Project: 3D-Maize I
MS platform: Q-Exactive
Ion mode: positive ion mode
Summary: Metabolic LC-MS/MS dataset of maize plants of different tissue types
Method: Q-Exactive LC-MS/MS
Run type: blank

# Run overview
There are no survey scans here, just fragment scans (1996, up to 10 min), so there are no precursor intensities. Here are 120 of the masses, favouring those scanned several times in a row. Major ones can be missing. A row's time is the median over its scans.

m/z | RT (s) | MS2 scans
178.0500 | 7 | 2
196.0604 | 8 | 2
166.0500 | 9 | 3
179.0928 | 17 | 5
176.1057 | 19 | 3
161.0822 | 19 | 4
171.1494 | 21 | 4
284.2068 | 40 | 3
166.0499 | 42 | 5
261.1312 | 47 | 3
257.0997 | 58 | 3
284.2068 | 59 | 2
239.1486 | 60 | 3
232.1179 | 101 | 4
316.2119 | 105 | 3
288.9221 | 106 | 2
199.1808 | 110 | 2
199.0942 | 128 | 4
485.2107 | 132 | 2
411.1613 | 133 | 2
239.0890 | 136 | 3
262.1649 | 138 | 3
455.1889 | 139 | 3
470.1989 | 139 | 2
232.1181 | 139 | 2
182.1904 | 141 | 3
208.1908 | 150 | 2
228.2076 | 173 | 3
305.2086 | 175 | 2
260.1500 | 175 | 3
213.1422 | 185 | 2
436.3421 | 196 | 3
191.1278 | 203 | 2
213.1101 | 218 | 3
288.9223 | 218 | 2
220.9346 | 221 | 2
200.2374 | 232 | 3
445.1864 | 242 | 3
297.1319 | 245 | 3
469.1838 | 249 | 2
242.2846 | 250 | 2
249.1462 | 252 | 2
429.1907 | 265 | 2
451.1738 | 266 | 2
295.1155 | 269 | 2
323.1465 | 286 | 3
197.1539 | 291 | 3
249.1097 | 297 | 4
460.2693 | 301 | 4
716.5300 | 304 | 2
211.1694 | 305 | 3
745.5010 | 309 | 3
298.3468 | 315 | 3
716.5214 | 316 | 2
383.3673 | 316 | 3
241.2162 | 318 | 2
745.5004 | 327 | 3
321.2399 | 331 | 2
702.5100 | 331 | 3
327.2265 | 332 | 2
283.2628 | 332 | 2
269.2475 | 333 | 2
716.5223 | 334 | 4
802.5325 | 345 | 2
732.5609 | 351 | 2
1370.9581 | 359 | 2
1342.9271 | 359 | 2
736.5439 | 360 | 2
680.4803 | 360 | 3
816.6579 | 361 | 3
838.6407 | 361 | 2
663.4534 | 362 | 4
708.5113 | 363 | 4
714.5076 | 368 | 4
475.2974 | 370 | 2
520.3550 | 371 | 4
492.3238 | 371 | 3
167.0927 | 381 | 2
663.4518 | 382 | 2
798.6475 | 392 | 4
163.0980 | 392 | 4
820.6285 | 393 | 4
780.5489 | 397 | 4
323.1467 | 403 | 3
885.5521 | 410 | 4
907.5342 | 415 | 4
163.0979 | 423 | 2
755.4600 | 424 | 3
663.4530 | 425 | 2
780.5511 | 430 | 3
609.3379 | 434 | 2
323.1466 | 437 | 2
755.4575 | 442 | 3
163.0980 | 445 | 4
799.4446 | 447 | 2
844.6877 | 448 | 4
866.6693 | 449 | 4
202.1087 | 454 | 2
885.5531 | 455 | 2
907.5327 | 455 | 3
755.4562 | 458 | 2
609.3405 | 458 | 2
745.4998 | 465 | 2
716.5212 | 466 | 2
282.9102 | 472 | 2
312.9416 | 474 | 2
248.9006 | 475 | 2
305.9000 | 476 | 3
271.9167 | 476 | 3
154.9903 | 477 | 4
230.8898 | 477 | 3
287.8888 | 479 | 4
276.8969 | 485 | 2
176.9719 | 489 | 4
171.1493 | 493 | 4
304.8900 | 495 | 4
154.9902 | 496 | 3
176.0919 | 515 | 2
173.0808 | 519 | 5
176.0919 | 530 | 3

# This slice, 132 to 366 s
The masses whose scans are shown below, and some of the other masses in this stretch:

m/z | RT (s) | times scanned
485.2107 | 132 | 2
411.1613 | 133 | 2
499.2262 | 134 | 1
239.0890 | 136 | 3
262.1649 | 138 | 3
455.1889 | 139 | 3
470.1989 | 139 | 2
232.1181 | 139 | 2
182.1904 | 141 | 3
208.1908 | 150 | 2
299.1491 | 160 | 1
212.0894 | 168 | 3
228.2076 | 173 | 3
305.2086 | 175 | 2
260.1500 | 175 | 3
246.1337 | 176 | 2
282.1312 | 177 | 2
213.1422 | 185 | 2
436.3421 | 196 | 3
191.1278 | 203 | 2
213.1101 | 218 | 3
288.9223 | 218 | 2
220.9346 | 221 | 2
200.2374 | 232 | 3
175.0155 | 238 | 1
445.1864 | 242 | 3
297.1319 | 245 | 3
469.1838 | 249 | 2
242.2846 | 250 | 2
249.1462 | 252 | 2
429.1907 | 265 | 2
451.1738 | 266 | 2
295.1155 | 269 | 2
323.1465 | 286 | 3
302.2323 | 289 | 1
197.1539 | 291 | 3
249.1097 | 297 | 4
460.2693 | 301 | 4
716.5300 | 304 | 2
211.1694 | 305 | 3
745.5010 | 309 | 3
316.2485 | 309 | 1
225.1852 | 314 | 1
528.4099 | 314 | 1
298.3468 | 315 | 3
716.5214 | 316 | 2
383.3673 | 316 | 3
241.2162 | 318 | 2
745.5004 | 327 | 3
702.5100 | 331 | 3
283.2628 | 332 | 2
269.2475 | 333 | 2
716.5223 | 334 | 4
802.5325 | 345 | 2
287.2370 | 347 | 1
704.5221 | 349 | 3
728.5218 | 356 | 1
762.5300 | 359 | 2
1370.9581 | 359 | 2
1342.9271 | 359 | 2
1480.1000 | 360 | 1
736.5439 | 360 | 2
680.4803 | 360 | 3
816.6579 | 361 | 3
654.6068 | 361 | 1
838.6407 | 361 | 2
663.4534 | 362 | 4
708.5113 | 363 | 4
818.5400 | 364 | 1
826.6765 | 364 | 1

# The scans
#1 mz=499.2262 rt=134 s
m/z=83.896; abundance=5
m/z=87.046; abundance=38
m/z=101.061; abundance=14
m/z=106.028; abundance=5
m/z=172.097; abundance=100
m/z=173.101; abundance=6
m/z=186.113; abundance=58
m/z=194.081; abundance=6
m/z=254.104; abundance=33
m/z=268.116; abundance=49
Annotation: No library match. Candidate ion formulas, none certain: C27H35N2O5S+ 0.51; C21H36N2NaO10+ 0.29. If C27H35N2O5S+: fragment formulas: 268.116 C17H18NS+, 254.104 C12H16NO5+, 194.081 C10H12NO3+, 186.113 C9H16NO3+, 172.097 C8H14NO3+, 101.061 C5H9O2+.

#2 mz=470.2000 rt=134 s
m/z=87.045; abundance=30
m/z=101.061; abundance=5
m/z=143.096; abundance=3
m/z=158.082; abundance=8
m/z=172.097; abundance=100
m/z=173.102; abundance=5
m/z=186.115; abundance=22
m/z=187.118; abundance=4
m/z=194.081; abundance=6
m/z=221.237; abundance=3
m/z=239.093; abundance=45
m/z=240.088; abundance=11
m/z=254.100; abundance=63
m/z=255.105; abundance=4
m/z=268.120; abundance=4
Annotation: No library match. Formula: undetermined. Fragments with one fitting formula: 158.082 C7H12NO3+, 87.045 C4H7O2+.

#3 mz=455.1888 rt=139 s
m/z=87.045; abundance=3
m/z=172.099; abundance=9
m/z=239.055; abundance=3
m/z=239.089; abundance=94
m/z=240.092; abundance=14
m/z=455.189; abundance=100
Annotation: The ion is C20H32NaO10+. (p = 0.93). Class: Carboxylic acids and derivatives. This ion alone may not settle the call.
Fragment ions:
239.089 = C10H16NaO5+
455.189 = precursor

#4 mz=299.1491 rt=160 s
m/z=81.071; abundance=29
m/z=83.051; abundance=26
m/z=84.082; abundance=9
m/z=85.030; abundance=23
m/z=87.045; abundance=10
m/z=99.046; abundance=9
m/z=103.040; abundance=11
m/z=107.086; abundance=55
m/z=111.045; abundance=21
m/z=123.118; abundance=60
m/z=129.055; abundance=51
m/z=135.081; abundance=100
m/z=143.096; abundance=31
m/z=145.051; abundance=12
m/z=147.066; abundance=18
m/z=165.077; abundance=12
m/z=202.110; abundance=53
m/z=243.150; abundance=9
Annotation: Likely formula C15H22O6 ([M+H]+, ion C15H23O6+). This scan alone may not settle the call. (p = 0.91).
Fragment ions:
87.045 = C4H7O2+
103.040 = C4H7O3+
107.086 = C8H11+
111.045 = C6H7O2+
129.055 = C6H9O3+
135.081 = C9H11O+
145.051 = C6H9O4+
147.066 = C6H11O4+
165.077 = C6H13O5+
Structure candidates for C15H22O6 [M+H]+, most likely first:
16% Cc1ccc(C2OCC(O)C(C(O)C(O)CO)O2)cc1C
8% Cc1ccc(C2OC(CO)C(O)C(C(O)CO)O2)cc1C
5% Cc1ccc(C2OCC(O)C(C(O)C(O)CO)O2)c(C)c1
71% something else

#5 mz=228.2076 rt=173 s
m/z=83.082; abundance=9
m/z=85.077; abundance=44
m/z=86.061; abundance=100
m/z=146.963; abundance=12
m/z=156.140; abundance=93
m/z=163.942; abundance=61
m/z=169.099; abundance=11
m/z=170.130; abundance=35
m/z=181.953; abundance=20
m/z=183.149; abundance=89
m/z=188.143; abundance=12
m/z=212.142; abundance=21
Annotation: Ion formula probably C12H26N3O+. This scan alone may not settle the call. (p = 0.84).
Fragment ions:
85.077 = C4H9N2+
86.061 = C4H8NO+
170.130 = C8H16N3O+ loss of C4H10
183.149 = C10H19N2O+ loss of C2H7N

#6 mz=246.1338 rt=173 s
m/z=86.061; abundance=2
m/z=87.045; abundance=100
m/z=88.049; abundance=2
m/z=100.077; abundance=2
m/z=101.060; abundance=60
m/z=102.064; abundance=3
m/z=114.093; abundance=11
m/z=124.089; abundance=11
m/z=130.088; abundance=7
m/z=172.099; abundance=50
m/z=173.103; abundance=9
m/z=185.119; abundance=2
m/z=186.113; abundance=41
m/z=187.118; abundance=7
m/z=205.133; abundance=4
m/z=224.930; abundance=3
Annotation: Ion formula probably C11H20NO5+. This scan alone may not settle the call. (p = 0.79).
Fragment ions:
87.045 = C4H7O2+
101.060 = C5H9O2+
186.113 = C9H16NO3+ loss of C2H4O2

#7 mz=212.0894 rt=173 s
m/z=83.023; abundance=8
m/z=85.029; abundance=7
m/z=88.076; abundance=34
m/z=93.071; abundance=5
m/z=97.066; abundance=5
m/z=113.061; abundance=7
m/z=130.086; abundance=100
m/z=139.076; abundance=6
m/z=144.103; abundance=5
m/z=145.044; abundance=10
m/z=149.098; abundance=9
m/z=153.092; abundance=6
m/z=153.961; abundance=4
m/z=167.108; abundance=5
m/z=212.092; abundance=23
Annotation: Likely formula C8H15NO4 ([M+Na]+, ion C8H15NNaO4+). (p = 0.88). Class: Carboxylic acids and derivatives. This scan alone may not settle the call.
Fragment ions:
85.029 = C4H5O2+
88.076 = C4H10NO+
97.066 = C6H9O+
130.086 = C6H12NO2+ loss of C2H3NaO2
139.076 = C8H11O2+
144.103 = C7H14NO2+ loss of CHNaO2
212.092 = precursor
Structure candidates for C8H15NO4 [M+Na]+, most likely first:
16% CC(=O)OCCN(CCO)C(C)=O (in silico)
3% 2-(2-acetyloxyethylamino)ethyl acetate, CC(=O)OCCNCCOC(C)=O
81% something else

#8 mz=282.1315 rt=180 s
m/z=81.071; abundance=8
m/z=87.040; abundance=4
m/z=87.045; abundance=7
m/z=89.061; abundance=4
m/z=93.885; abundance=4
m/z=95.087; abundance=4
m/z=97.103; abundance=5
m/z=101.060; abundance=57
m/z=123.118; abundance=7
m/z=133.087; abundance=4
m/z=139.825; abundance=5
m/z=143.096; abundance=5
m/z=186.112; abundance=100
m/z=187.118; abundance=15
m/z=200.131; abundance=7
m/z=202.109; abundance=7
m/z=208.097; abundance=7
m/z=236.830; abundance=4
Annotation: Ion formula probably C12H21NNaO5+. This ion alone may not settle the call. (p = 0.88).
Fragment ions:
81.071 = C6H9+
87.045 = C4H7O2+
95.087 = C7H11+
97.103 = C7H13+
101.060 = C5H9O2+
123.118 = C9H15+
133.087 = C6H13O3+
186.112 = C9H16NO3+ loss of C3H5NaO2
202.109 = C9H16NO4+ loss of C3H5NaO
208.097 = C11H14NO3+

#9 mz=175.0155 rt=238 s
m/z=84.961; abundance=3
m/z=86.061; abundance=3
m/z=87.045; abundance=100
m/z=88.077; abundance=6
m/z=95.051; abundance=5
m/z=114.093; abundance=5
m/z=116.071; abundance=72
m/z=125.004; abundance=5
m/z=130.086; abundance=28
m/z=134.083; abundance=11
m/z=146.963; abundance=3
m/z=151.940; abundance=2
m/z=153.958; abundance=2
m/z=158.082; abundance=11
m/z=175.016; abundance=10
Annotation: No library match. Formula: undetermined. Fragments with one fitting formula: 87.045 C4H7O2+.

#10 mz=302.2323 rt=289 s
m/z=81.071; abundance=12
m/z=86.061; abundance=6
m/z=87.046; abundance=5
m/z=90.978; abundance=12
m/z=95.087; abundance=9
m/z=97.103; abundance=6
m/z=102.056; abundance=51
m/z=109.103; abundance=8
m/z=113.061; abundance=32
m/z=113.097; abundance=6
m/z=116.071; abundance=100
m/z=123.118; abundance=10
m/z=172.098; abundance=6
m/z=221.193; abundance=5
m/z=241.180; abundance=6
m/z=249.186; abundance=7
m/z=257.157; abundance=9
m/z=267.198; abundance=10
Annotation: The ion is C16H32NO4+. (p = 0.94).
Fragment ions:
81.071 = C6H9+
113.097 = C7H13O+
123.118 = C9H15+
172.098 = C8H14NO3+
241.180 = C14H25O3+ loss of C2H7NO
249.186 = C16H25O2+ loss of 2 H2O + NH3

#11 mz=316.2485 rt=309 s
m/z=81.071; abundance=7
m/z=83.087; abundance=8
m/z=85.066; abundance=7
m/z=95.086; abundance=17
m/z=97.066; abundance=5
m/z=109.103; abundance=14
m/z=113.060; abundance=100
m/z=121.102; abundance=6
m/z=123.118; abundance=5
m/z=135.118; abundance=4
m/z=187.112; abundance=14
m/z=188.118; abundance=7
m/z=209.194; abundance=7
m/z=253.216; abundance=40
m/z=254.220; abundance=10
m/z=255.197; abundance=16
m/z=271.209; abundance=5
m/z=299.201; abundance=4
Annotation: The ion is C17H34NO4+. (p = 0.99).
Fragment ions:
83.087 = C6H11+
95.086 = C7H11+
97.066 = C6H9O+
113.060 = C6H9O2+
121.102 = C9H13+
123.118 = C9H15+
135.118 = C10H15+
253.216 = C16H29O2+ loss of CH5NO2
255.197 = C15H27O3+ loss of C2H7NO

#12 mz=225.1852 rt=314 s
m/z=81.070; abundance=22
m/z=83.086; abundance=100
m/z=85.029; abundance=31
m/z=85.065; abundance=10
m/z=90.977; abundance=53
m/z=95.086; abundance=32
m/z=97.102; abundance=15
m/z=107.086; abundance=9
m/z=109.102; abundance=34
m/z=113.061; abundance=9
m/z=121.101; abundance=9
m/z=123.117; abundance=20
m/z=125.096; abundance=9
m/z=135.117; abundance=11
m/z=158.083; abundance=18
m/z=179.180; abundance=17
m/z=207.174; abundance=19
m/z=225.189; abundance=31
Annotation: Ion formula probably C14H25O2+. (p = 0.81).
Fragment ions:
81.070 = C6H9+
83.086 = C6H11+
85.029 = C4H5O2+
85.065 = C5H9O+
95.086 = C7H11+
97.102 = C7H13+
107.086 = C8H11+
109.102 = C8H13+
121.101 = C9H13+
123.117 = C9H15+
125.096 = C8H13O+
135.117 = C10H15+ loss of C4H10O2
179.180 = C13H23+ loss of CH2O2
207.174 = C14H23O+ loss of H2O

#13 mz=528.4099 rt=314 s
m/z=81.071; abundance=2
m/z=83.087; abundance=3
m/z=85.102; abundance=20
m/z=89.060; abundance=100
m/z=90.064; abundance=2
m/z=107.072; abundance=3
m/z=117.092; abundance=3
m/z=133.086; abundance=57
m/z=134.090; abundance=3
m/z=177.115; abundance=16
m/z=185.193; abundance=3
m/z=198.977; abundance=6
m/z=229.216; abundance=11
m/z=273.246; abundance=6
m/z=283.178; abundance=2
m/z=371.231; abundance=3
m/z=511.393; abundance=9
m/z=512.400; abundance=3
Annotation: Likely formula C26H54O9 ([M+NH4]+, ion C26H58NO9+). (p = 0.93). Class: Organooxygen compounds.
Fragment ions:
85.102 = C6H13+
89.060 = C4H9O2+
133.086 = C6H13O3+
177.115 = C11H15NO+•
229.216 = C14H29O2+
Structure candidates for C26H54O9 [M+NH4]+, most likely first:
47% CCCCCCCCCCOCCOCCOCCOCCOCCOCCOCCOCCO
8% CC(C)CCCCCCCOCCOCCOCCOCCOCCOCCOCCOCCO
4% CCCCCC(CCC)COCCOCCOCCOCCOCCOCCOCCOCCO
41% something else

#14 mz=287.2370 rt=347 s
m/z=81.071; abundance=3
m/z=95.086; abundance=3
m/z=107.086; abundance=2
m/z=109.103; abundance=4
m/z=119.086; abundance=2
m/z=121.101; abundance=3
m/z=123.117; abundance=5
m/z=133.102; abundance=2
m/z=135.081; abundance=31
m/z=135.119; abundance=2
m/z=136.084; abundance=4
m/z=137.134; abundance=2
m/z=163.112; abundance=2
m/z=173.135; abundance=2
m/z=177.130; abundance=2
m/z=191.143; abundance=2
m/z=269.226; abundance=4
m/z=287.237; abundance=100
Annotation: The ion is C20H31O+. (p = 1.00).
Fragment ions:
95.086 = C7H11+
107.086 = C8H11+
119.086 = C9H11+
121.101 = C9H13+
123.117 = C9H15+
133.102 = C10H13+
135.081 = C9H11O+
163.112 = C11H15O+
191.143 = C13H19O+ loss of C7H12
287.237 = precursor

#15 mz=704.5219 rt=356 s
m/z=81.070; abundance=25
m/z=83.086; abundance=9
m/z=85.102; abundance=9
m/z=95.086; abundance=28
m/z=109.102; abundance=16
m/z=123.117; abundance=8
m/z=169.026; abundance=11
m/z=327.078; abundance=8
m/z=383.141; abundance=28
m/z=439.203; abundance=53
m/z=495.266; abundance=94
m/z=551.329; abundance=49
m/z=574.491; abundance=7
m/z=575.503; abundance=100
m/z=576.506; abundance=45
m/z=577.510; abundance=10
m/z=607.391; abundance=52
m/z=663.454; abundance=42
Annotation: The ion is C38H75NO8P+. Some main peaks are unassigned, so the spectrum may be mixed.

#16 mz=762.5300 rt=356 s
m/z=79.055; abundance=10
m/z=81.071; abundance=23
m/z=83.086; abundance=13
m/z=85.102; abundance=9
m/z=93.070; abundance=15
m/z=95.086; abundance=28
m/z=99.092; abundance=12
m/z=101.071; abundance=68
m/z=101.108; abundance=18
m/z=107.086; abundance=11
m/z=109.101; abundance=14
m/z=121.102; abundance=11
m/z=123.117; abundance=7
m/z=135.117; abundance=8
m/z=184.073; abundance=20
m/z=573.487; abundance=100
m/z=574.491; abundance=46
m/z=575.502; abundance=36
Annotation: Ion formula probably C40H77NO10P+. (p = 0.70).
Fragment ions:
79.055 = C6H7+
81.071 = C6H9+
83.086 = C6H11+
85.102 = C6H13+
93.070 = C7H9+
95.086 = C7H11+
107.086 = C8H11+
109.101 = C8H13+
121.102 = C9H13+
123.117 = C9H15+
135.117 = C10H15+
184.073 = C5H15NO4P+
573.487 = C37H65O4+

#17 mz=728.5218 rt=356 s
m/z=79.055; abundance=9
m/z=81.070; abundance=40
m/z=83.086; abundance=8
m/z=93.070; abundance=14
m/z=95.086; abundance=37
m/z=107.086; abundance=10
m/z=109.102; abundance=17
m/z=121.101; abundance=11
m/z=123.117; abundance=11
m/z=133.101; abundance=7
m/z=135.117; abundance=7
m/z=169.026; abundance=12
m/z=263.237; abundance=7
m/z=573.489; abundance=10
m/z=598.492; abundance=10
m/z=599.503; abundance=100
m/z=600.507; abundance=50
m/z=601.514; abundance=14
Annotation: Ion formula probably C40H75NO8P+. (p = 0.85).
Fragment ions:
79.055 = C6H7+
81.070 = C6H9+
83.086 = C6H11+
93.070 = C7H9+
95.086 = C7H11+
107.086 = C8H11+
109.102 = C8H13+
121.101 = C9H13+
123.117 = C9H15+
133.101 = C10H13+
135.117 = C10H15+
169.026 = C4H10O5P+
263.237 = C18H31O+
573.489 = C37H65O4+

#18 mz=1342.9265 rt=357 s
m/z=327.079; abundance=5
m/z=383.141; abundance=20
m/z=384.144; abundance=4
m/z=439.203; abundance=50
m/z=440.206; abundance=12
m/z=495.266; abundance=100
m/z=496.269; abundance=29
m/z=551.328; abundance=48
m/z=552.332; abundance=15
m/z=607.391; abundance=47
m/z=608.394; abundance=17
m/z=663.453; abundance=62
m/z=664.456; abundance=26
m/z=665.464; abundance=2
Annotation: Ion formula probably C84H130NO8P2+. This ion alone may not settle the call. Some main peaks are unassigned, so the spectrum may be mixed.

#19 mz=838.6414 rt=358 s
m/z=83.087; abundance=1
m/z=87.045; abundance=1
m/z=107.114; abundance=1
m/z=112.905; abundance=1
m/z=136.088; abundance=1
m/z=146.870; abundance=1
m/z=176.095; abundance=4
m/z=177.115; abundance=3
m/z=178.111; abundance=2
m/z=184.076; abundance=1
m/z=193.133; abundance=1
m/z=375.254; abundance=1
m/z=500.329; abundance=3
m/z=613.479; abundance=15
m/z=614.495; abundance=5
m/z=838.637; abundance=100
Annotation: Ion formula probably C46H89NNaO10+. This ion alone may not settle the call.

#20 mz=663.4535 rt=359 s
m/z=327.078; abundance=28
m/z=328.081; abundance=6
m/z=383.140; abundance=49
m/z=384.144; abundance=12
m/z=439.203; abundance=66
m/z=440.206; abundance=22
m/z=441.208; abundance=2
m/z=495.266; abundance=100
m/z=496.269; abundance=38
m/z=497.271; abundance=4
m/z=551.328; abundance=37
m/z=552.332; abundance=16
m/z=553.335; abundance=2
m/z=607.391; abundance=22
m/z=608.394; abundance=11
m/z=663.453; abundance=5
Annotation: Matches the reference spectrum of Tris(2,4-di-tert-butylphenyl)phosphate. Formula C42H63O4P, ion [M+H]+, structure CC(C)(C)c1ccc(OP(=O)(Oc2ccc(C(C)(C)C)cc2C(C)(C)C)Oc2ccc(C(C)(C)C)cc2C(C)(C)C)c(C(C)(C)C)c1. (Organic acids and derivatives / Organic phosphoric acids and derivatives).
Fragment ions:
383.140 = C22H24O4P+
439.203 = C26H32O4P+
495.266 = C30H40O4P+
551.328 = C34H48O4P+
607.391 = C38H56O4P+ loss of C4H8
663.453 = precursor

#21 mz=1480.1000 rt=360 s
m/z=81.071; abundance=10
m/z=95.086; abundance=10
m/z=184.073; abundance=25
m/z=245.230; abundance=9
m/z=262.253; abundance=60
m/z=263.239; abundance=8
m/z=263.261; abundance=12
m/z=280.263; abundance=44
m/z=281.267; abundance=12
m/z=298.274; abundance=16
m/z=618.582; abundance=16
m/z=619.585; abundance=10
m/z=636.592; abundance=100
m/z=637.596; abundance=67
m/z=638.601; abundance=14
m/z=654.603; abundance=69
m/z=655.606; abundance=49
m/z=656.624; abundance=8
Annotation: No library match. Formula: undetermined. Fragments with one fitting formula: 95.086 C7H11+, 81.071 C6H9+.

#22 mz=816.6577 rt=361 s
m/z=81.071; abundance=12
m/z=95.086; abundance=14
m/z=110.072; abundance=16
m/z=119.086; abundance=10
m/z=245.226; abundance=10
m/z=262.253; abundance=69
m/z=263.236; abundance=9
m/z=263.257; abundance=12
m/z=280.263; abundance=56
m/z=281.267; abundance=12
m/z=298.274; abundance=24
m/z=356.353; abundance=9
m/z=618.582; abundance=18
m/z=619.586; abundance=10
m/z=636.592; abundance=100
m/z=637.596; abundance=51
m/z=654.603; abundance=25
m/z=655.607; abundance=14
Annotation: Likely formula C46H89NO10 ([M+H]+, ion C46H90NO10+). (p = 0.85).
Fragment ions:
81.071 = C6H9+
95.086 = C7H11+
119.086 = C9H11+
262.253 = C18H32N+
280.263 = C18H34NO+
356.353 = C22H46NO2+
618.582 = C40H76NO3+
619.586 = C44H75O+
636.592 = C40H78NO4+
637.596 = C44H77O2+
654.603 = C40H80NO5+
655.607 = C44H79O3+

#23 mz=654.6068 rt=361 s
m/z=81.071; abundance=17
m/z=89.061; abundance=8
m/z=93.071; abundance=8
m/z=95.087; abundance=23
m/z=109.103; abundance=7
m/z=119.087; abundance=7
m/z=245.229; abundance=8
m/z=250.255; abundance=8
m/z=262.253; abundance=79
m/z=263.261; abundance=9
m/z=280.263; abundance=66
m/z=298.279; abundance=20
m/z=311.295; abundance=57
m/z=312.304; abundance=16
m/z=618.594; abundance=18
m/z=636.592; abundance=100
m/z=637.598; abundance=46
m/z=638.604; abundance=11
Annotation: Likely formula C40H79NO5 ([M+H]+, ion C40H80NO5+). (p = 0.96). Class: Sphingolipids.
Fragment ions:
93.071 = C7H9+
119.087 = C9H11+
262.253 = C18H32N+
280.263 = C18H34NO+
311.295 = C20H39O2+
636.592 = C40H78NO4+ loss of H2O

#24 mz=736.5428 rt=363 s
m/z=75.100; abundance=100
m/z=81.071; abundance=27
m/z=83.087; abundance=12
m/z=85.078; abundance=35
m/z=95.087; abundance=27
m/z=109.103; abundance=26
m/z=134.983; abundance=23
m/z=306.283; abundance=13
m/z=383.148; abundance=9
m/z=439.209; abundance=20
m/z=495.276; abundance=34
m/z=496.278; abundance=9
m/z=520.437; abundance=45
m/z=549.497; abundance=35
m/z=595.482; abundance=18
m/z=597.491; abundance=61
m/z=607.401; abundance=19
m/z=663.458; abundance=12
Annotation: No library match. Formula: undetermined.

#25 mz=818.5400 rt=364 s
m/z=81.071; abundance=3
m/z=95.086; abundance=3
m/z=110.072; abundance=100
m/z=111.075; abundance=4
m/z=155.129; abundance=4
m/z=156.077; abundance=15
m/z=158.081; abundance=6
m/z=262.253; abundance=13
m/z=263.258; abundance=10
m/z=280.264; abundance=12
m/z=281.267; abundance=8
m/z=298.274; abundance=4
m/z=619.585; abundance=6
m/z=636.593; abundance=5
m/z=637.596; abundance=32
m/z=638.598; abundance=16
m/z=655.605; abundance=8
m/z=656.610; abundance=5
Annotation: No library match. Formula: undetermined. Fragments with one fitting formula: 156.077 C6H10N3O2+, 110.072 C5H8N3+.

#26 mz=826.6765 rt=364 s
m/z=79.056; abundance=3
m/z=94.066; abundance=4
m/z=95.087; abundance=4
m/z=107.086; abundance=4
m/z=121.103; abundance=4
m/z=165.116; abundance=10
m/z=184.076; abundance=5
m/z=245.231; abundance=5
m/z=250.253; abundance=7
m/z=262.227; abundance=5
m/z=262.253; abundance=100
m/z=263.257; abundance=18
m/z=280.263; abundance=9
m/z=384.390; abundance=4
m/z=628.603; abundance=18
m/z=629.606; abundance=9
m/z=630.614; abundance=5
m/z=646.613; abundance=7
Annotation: Likely formula C48H91NO9 ([M+H]+, ion C48H92NO9+). (p = 0.98). Class: Sphingolipids.
Fragment ions:
107.086 = C8H11+
184.076 = C12H10NO+
250.253 = C17H32N+
262.253 = C18H32N+
280.263 = C18H34NO+
629.606 = C46H77+
646.613 = C42H80NO3+

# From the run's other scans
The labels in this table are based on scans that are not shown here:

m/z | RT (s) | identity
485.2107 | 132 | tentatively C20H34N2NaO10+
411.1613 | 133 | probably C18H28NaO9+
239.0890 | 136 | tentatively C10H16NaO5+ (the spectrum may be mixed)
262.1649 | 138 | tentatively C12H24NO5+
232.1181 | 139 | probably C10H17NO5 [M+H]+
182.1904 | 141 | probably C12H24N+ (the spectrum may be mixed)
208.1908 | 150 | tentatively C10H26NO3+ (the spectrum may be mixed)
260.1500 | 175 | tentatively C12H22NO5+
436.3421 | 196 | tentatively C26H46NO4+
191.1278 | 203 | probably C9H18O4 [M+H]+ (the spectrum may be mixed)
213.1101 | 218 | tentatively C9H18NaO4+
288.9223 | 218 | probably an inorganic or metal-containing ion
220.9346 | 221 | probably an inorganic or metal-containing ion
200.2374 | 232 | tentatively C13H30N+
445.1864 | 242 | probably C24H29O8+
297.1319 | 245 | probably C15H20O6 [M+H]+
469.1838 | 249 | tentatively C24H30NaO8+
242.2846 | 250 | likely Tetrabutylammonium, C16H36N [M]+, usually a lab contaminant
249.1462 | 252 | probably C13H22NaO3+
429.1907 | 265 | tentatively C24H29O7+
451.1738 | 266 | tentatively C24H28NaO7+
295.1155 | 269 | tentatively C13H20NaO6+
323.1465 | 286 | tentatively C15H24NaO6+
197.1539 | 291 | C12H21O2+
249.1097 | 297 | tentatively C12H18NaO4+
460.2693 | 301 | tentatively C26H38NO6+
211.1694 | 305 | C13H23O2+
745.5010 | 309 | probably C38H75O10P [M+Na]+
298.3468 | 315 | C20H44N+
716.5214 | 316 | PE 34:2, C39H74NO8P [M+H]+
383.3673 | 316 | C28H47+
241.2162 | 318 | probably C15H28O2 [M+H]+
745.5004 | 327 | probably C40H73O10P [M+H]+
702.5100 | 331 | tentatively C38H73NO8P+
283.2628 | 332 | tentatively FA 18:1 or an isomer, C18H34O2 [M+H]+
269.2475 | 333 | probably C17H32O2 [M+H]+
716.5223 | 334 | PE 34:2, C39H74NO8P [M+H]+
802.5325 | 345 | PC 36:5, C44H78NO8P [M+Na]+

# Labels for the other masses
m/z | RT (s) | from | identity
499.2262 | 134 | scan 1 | unassigned
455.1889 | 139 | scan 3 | probably C20H32NaO10+
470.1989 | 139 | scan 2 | unassigned
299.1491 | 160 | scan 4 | probably C15H22O6 [M+H]+
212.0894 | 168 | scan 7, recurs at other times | probably C8H15NO4 [M+Na]+ (perhaps background, or a peak's tail)
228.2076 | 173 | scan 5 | tentatively C12H26N3O+
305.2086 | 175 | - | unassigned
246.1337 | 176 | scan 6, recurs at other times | tentatively C11H20NO5+ (perhaps background, or a peak's tail)
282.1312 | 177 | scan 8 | tentatively C12H21NNaO5+
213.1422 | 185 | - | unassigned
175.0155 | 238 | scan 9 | unassigned
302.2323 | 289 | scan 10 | C16H32NO4+
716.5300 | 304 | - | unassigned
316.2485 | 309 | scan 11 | C17H34NO4+
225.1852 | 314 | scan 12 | tentatively C14H25O2+
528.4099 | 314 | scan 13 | probably C26H54O9 [M+NH4]+
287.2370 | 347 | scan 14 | C20H31O+
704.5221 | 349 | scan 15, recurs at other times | probably C38H75NO8P+ (the spectrum may be mixed) (perhaps background, or a peak's tail)
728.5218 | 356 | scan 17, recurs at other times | tentatively C40H75NO8P+ (perhaps background, or a peak's tail)
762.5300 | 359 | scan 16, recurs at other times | tentatively C40H77NO10P+ (perhaps background, or a peak's tail)
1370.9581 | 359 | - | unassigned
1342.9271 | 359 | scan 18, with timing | probably [2M+NH4]+ of the molecule that gives 663.4534 (putatively Tris(2,4-di-tert-butylphenyl)phosphate), usually a lab contaminant
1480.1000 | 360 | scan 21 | unassigned
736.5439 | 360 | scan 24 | unassigned
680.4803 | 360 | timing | probably [M+NH4]+ of the molecule that gives 663.4534 (putatively Tris(2,4-di-tert-butylphenyl)phosphate), usually a lab contaminant
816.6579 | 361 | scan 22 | probably C46H89NO10 [M+H]+
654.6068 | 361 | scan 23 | probably C40H79NO5 [M+H]+
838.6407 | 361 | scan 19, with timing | probably [M+Na]+ of the molecule that gives 816.6579 (C46H89NO10)
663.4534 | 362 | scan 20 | putatively Tris(2,4-di-tert-butylphenyl)phosphate, C42H63O4P [M+H]+, usually a lab contaminant
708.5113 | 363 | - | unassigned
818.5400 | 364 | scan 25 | unassigned
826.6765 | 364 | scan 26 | probably C48H91NO9 [M+H]+

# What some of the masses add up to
- At 361 s, 2 masses probably come from one molecule, C46H89NO10: 816.6579 [M+H]+ and 838.6407 [M+Na]+.
- At 362 s, 3 masses probably come from one molecule, putatively Tris(2,4-di-tert-butylphenyl)phosphate (C42H63O4P), usually a lab contaminant: 663.4534 [M+H]+, 680.4803 [M+NH4]+ and 1342.9271 [2M+NH4]+.